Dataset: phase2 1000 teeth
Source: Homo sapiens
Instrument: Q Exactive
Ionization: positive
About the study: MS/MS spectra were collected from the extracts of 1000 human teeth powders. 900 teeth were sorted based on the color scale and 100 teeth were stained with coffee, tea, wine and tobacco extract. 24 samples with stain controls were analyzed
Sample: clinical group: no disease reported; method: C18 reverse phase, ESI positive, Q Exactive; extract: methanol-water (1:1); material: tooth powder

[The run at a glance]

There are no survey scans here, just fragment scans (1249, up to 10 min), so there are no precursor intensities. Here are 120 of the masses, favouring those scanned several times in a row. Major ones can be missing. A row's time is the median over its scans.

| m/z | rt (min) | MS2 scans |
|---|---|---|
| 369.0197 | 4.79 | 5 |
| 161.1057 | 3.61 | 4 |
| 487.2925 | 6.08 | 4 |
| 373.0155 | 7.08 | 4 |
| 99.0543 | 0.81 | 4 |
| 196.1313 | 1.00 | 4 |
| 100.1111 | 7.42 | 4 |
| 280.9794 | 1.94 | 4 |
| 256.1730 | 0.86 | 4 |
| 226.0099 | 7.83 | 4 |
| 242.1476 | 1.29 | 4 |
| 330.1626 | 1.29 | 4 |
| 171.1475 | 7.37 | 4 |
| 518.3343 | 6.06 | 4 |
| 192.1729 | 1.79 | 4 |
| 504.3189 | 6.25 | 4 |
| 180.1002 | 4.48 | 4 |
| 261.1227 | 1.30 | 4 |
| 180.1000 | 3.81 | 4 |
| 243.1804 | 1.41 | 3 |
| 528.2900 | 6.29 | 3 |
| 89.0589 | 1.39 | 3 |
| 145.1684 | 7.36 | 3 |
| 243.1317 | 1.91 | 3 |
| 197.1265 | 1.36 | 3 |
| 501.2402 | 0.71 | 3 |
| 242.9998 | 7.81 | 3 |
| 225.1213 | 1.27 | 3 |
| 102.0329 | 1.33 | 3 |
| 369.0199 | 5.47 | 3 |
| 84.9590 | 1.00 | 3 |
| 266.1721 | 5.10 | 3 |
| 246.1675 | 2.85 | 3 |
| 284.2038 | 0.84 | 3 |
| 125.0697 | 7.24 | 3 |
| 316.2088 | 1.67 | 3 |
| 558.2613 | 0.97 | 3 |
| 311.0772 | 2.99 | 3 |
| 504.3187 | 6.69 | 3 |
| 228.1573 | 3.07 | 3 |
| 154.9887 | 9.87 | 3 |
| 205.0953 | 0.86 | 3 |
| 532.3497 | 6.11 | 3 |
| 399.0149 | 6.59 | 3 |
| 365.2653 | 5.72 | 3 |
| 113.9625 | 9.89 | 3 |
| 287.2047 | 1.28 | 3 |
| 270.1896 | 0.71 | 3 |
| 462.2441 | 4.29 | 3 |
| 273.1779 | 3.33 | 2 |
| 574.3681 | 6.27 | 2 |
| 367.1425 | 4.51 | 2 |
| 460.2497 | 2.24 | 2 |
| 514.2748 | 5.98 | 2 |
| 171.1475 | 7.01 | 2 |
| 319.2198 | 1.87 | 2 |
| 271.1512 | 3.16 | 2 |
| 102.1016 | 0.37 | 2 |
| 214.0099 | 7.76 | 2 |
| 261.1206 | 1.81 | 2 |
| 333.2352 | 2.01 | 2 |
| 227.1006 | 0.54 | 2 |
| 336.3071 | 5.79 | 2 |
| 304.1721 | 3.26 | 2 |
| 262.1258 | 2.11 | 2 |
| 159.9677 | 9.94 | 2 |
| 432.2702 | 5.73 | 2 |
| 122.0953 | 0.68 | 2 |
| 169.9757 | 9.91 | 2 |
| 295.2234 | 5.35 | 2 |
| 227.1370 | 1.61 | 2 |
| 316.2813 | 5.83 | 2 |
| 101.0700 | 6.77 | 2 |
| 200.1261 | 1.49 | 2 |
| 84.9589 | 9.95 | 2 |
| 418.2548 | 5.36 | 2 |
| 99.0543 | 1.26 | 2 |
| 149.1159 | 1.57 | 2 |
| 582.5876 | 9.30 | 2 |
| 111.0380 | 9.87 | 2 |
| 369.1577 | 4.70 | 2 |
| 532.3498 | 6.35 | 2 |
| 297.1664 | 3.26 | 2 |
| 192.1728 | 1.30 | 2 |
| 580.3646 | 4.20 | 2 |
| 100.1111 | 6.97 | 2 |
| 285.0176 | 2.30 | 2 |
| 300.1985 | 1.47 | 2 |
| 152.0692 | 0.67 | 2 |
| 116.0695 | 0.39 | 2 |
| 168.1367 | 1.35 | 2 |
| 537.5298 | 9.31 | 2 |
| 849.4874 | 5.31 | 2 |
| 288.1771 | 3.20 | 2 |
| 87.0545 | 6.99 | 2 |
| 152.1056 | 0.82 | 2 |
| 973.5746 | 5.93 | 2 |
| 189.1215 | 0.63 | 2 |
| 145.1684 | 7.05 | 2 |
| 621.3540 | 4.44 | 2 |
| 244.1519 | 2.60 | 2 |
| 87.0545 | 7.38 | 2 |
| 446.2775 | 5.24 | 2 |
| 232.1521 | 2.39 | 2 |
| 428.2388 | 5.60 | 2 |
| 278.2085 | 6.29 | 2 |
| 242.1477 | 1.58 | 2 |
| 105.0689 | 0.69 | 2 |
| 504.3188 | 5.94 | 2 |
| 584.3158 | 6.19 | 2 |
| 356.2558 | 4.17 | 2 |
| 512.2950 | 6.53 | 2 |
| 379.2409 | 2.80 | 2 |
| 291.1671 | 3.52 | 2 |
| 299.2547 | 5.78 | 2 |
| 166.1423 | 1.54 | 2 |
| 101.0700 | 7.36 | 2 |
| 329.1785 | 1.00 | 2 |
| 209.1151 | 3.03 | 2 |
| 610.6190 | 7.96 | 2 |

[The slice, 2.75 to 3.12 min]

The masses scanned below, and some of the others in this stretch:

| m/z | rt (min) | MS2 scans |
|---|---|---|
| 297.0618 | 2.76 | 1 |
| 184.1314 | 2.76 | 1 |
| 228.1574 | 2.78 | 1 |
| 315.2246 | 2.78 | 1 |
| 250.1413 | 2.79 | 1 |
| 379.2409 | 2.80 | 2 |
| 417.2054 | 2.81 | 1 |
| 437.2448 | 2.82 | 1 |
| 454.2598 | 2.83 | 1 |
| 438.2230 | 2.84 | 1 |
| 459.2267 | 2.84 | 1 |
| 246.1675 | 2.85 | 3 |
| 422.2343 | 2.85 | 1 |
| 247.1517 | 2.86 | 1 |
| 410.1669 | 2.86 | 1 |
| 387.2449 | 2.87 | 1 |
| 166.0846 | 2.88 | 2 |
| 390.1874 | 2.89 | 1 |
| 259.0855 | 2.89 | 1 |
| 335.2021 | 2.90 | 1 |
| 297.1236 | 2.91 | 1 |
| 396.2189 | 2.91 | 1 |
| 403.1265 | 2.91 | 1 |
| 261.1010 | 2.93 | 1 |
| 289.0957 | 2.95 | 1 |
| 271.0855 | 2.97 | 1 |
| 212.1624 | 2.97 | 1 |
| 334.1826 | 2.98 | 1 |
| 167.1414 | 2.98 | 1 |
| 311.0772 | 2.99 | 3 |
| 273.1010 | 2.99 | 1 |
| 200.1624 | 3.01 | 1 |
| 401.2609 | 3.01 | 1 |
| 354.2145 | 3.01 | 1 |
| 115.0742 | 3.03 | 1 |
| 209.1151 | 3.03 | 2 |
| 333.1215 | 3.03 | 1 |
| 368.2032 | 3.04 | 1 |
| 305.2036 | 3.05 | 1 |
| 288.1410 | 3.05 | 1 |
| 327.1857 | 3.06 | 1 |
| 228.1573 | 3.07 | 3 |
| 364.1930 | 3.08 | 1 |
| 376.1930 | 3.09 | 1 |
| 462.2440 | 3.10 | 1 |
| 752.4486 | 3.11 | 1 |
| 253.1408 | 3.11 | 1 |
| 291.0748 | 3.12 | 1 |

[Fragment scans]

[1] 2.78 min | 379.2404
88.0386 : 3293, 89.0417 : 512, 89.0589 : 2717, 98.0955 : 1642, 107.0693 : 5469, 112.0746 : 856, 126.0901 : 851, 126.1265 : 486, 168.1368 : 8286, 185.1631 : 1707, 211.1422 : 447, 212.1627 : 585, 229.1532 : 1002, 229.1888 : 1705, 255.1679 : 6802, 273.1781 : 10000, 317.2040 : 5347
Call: Fragments: 273.1781 C13H25N2O4+, 168.1368 C10H18NO+, 107.0693 C4H11O3+. Likely formula C17H34N2O7 ([M+H]+, ion C17H35N2O7+).

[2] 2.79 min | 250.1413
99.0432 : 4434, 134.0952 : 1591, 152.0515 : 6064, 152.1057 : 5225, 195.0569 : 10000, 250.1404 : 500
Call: Assigned product ions: 152.1057 C9H14NO+, 134.0952 C9H12N+, 99.0432 C5H7O2+. Ion formula probably C14H20NO3+. Some main peaks are unassigned, so the spectrum may be mixed.

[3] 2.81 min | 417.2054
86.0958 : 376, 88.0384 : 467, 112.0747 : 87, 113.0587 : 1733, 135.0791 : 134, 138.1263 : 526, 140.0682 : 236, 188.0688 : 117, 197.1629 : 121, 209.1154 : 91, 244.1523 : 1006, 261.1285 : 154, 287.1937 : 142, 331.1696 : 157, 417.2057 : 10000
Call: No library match. No confident formula. Fragments with one fitting formula: 138.1263 C9H16N+, 135.0791 C9H11O+, 113.0587 C6H9O2+, 88.0384 C3H6NO2+, 86.0958 C5H12N+. Commonly read as 86.0958 (leucine or isoleucine immonium), though other structures fit.

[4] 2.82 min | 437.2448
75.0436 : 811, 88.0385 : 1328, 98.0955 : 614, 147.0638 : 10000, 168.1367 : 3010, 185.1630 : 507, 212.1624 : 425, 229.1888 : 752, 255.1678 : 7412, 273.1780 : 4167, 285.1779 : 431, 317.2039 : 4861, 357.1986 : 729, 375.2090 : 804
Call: Likely formula C19H36N2O9 ([M+H]+, ion C19H37N2O9+). Class: Carboxylic acids and derivatives.

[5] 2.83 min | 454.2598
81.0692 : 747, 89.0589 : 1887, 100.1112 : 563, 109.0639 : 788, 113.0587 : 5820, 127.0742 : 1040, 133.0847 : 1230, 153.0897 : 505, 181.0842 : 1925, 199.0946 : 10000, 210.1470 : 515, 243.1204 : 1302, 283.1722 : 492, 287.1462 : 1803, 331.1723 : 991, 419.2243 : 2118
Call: Fragments: 419.2243 C20H35O9+, 199.0946 C10H15O4+, 113.0587 C6H9O2+. Likely formula C20H36O10 ([M+NH4]+, ion C20H40NO10+).

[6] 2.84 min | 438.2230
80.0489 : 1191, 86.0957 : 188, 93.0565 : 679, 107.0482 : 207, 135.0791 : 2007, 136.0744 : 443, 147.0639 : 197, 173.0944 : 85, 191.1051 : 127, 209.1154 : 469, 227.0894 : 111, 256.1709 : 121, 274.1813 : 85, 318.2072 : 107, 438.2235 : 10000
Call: Fragment formulas: 209.1154 C12H17O3+, 147.0639 C6H11O4+, 136.0744 C8H10NO+, 135.0791 C9H11O+, 107.0482 C7H7O+, 80.0489 C5H6N+. Likely formula C26H32NO5 ([M]+, ion C26H32NO5+). Class: Benzene and substituted derivatives.
Possible structures for C26H32NO5 [M]+ (probability):
  CC(C)(c1ccc(OCC(O)CO)cc1)c1ccc(OCC(O)C[n+]2ccccc2)cc1 (in silico): 20%
  other: 80%

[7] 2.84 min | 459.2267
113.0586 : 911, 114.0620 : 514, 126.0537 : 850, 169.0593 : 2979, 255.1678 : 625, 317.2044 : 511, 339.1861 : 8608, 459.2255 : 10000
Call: Comes out with scan 4, and together they fit one molecule, C19H36N2O9, as [M+H]+ there and [M+Na]+ here. So this ion is probably C19H36N2NaO9+.

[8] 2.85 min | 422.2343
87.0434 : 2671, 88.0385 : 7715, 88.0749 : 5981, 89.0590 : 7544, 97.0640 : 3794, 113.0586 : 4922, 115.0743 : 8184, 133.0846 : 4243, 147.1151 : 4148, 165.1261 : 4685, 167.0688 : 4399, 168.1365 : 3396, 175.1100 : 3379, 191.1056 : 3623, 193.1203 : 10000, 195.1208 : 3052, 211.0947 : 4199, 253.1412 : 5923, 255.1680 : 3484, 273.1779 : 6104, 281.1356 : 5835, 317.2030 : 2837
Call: Composition C19H36NO9+; not identified further. This scan alone may not settle the call.

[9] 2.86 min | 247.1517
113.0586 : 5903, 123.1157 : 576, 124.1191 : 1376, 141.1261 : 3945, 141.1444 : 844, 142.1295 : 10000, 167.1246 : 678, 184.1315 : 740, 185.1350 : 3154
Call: Ion formula probably C12H23O5+. This scan alone may not settle the call. Some main peaks are unassigned, so the spectrum may be mixed.

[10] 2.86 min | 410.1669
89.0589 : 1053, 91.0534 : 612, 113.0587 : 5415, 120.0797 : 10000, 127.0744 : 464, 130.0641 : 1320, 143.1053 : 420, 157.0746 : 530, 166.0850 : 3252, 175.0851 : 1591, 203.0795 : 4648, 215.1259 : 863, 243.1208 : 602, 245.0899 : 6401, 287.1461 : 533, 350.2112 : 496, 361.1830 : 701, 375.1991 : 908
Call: Likely formula C22H23N3O5 ([M+H]+, ion C22H24N3O5+).
Possible structures for C22H23N3O5 [M+H]+ (probability):
  O=C(CC1NC(=O)C(Cc2ccccc2)NC1=O)NC(Cc1ccccc1)C(=O)O (in silico): 17%
  other: 83%

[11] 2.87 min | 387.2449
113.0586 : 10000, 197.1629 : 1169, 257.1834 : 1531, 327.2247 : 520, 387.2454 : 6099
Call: Likely formula C19H34N2O6 ([M+H]+, ion C19H35N2O6+). Class: Carboxylic acids and derivatives.

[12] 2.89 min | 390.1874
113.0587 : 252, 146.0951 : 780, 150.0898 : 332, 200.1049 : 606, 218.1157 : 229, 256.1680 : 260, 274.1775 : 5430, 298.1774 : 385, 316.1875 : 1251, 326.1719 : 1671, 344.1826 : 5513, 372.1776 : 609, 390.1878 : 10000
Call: Likely formula C21H27NO6 ([M+H]+, ion C21H28NO6+).

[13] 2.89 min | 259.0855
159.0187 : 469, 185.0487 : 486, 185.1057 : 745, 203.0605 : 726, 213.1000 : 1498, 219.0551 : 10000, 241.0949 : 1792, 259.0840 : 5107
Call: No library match. Tentative formulas, best first: C14H12FN2O2+, score 0.57; C15H16O2P+, score 0.35. If right, neutral C14H11FN2O2, [M+H]+.

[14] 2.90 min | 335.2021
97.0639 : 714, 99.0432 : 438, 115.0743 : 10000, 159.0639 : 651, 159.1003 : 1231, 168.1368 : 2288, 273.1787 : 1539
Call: [M+H]+ of C16H30O7; best candidate, uncertain: O=C(CCCCCO)OCCCCCC(=O)OCCOCCO. This scan alone may not settle the call.
Possible structures for C16H30O7 [M+H]+ (probability):
  O=C(CCCCCO)OCCCCCC(=O)OCCOCCO: 61%
  2-[2-(6-hydroxyhexanoyloxy)ethoxy]ethyl 6-hydroxyhexanoate, O=C(CCCCCO)OCCOCCOC(=O)CCCCCO: 3%
  other: 36%

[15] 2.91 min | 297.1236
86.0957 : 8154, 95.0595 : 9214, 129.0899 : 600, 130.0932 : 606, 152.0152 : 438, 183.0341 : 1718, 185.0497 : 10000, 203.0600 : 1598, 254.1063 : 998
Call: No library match. No confident formula. Fragments with one fitting formula: 129.0899 C7H13O2+, 95.0595 C5H7N2+, 86.0957 C5H12N+. Commonly read as 86.0957 (leucine or isoleucine immonium), though other structures fit.

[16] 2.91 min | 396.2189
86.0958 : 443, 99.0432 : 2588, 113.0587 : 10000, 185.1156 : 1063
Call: Ion formula probably C17H34NO9+. This ion alone may not settle the call.

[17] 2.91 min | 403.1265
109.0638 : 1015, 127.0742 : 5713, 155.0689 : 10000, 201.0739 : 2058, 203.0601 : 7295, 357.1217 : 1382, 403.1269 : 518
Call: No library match. Tentative formulas, best first: C21H24O6P+, score 0.78. Assuming C21H24O6P+: fragments: 357.1217 C20H22O4P+, 155.0689 C8H11O3+, 127.0742 C7H11O2+. Precursor loses CH2O2 to 357.1217.

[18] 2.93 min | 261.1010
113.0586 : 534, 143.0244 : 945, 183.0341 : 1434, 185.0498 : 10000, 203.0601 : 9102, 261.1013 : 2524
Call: Likely formula C15H17O2P ([M+H]+, ion C15H18O2P+).
Possible structures for C15H17O2P [M+H]+ (probability):
  2-(diphenylphosphoryl)-2-propanol, CC(C)(O)P(=O)(c1ccccc1)c1ccccc1: 6%
  1-diphenylphosphorylpropan-1-ol, CCC(O)P(=O)(c1ccccc1)c1ccccc1: 4%
  other: 90%

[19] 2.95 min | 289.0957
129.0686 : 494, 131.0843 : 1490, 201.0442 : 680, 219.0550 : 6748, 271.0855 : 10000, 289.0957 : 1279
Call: Assigned product ions: 131.0843 C10H11+, 129.0686 C10H9+. Likely formula C16H17O3P ([M+H]+, ion C16H18O3P+).
Possible structures for C16H17O3P [M+H]+ (probability):
  3-diphenylphosphoryl-2-methylpropanoic acid, CC(CP(=O)(c1ccccc1)c1ccccc1)C(=O)O: 17%
  2-diphenylphosphorylbutanoic acid, CCC(C(=O)O)P(=O)(c1ccccc1)c1ccccc1: 12%
  2-diphenylphosphoryl-1-[(2S)-oxiran-2-yl]ethanol, O=P(CC(O)C1CO1)(c1ccccc1)c1ccccc1: 8%
  4-diphenylphosphorylbut-3-ene-1,2-diol, O=P(C=CC(O)CO)(c1ccccc1)c1ccccc1: 7%
  other: 56%

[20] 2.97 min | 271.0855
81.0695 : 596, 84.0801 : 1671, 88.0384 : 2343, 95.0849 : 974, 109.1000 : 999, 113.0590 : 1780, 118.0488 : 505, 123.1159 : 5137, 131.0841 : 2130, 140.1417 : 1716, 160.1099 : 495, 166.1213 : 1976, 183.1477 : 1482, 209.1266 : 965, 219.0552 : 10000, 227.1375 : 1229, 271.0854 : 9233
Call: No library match. No confident formula. Fragments with one fitting formula: 131.0841 C10H11+, 113.0590 C6H9O2+, 95.0849 C7H11+, 88.0384 C3H6NO2+, 84.0801 C5H10N+. Commonly read as 84.0801 (lysine or pipecolate immonium), though other structures fit.

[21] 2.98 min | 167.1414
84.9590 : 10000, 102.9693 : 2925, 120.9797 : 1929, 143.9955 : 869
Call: Composition C11H19O+; not identified further. This scan alone may not settle the call. Some main peaks are unassigned, so the spectrum may be mixed.

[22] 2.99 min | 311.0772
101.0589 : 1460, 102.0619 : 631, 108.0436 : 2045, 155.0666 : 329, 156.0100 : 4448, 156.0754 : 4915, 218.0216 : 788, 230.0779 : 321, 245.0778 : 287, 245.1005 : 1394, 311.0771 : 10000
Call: Elutes with scan 19, and together they fit one molecule, C16H17O3P, as [M+H]+ there and [M+Na]+ here. Without that clue: Assigned ions: 156.0754 C6H10N3O2+, 156.0100 C6H6NO2S+, 108.0436 C6H6NO+. [M+H]+ of C12H14N4O4S, probably Sulfadimethoxine, COc1cc(NS(=O)(=O)c2ccc(N)cc2)nc(OC)n1.
Possible structures for C12H14N4O4S [M+H]+ (probability):
  Sulfadimethoxine, COc1cc(NS(=O)(=O)c2ccc(N)cc2)nc(OC)n1: 76%
  sulphamoprine, COc1cc(OC)nc(NS(=O)(=O)c2ccc(N)cc2)n1: 9%
  Sulfadoxine, COc1ncnc(NS(=O)(=O)c2ccc(N)cc2)c1OC: 5%
  other: 10%

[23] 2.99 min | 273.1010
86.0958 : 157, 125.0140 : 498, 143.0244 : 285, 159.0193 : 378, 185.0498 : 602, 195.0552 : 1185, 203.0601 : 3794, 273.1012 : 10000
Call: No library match. Tentative formulas, best first: C16H18O2P+, score 0.71; C17H18ClO+, score 0.22. Precursor loses C6H6 to 195.0552.

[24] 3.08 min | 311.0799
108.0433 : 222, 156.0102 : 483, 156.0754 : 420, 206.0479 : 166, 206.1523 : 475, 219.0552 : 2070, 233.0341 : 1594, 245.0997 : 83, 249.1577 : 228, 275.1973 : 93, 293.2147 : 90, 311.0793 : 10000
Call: Appears at about the same time as scan 19, and together they fit one molecule, C16H17O3P, as [M+H]+ there and [M+Na]+ here. Without that clue: Likely formula C18H15O3P ([M+H]+, ion C18H16O3P+). Class: Benzene and substituted derivatives.
Possible structures for C18H15O3P [M+H]+ (probability):
  O=P(c1ccccc1)(c1ccccc1)c1cc(O)ccc1O: 44%
  4-diphenylphosphorylbenzene-1,3-diol, O=P(c1ccccc1)(c1ccccc1)c1ccc(O)cc1O: 8%
  4-[(4-hydroxyphenyl)-phenylphosphoryl]phenol, O=P(c1ccccc1)(c1ccc(O)cc1)c1ccc(O)cc1: 3%
  other: 45%

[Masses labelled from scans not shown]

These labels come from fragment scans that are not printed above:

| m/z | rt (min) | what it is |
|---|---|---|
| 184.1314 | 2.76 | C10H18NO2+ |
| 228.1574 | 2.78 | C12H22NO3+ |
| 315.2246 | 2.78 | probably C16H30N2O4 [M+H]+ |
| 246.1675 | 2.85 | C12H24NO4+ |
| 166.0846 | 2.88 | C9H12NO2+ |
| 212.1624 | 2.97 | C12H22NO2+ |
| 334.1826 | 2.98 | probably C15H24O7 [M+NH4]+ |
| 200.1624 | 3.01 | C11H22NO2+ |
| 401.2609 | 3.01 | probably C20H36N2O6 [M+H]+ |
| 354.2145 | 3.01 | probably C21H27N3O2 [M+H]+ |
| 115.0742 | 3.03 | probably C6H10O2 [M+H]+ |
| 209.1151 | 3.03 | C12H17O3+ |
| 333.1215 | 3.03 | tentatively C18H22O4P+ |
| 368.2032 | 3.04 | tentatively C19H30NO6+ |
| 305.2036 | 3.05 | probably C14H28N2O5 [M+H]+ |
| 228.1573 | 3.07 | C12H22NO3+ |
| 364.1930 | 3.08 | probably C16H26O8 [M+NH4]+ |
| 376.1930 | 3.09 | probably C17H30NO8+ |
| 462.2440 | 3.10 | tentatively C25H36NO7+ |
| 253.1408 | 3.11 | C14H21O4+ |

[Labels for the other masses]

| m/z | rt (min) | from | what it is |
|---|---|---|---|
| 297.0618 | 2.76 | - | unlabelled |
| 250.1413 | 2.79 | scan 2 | tentatively C14H20NO3+ (the spectrum may be mixed) |
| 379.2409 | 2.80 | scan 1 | probably C17H34N2O7 [M+H]+ |
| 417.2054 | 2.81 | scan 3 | unlabelled |
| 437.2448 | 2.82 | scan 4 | probably C19H36N2O9 [M+H]+ |
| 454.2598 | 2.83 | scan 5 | probably C20H36O10 [M+NH4]+ |
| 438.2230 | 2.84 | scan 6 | probably C26H32NO5 [M]+ |
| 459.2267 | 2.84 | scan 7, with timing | probably [M+Na]+ of the molecule that gives 437.2448 (C19H36N2O9) |
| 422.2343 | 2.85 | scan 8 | probably C19H36NO9+ |
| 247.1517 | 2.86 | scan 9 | tentatively C12H23O5+ (the spectrum may be mixed) |
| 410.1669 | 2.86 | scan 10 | probably C22H23N3O5 [M+H]+ |
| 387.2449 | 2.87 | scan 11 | probably C19H34N2O6 [M+H]+ |
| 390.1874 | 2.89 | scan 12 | probably C21H27NO6 [M+H]+ |
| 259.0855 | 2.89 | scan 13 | unlabelled |
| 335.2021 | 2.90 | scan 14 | tentatively O=C(CCCCCO)OCCCCCC(=O)OCCOCCO, C16H30O7 [M+H]+ |
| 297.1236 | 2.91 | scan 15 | unlabelled |
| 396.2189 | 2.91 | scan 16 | tentatively C17H34NO9+ |
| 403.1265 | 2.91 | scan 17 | unlabelled |
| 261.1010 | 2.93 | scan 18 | probably C15H17O2P [M+H]+ |
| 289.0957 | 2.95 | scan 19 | probably C16H17O3P [M+H]+ |
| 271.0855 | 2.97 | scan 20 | unlabelled |
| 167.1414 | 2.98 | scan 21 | probably C11H19O+ (the spectrum may be mixed) |
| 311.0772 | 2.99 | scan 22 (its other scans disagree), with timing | likely Sulfadimethoxine, C12H14N4O4S [M+H]+, often an added standard, though it may just be [M+Na]+ of the molecule that gives 289.0957 (C16H17O3P) |
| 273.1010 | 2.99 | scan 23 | unlabelled |
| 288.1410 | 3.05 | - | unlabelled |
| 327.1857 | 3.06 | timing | probably [M+Na]+ of the molecule that gives 305.2036 (C14H28N2O5) |
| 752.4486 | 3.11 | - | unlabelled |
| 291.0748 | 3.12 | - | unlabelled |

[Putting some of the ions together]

- At 2.82 min, 2 masses probably come from one molecule, C19H36N2O9: 437.2448 [M+H]+ and 459.2267 [M+Na]+.
- At 3.05 min, 2 masses probably come from one molecule, C14H28N2O5: 305.2036 [M+H]+ and 327.1857 [M+Na]+.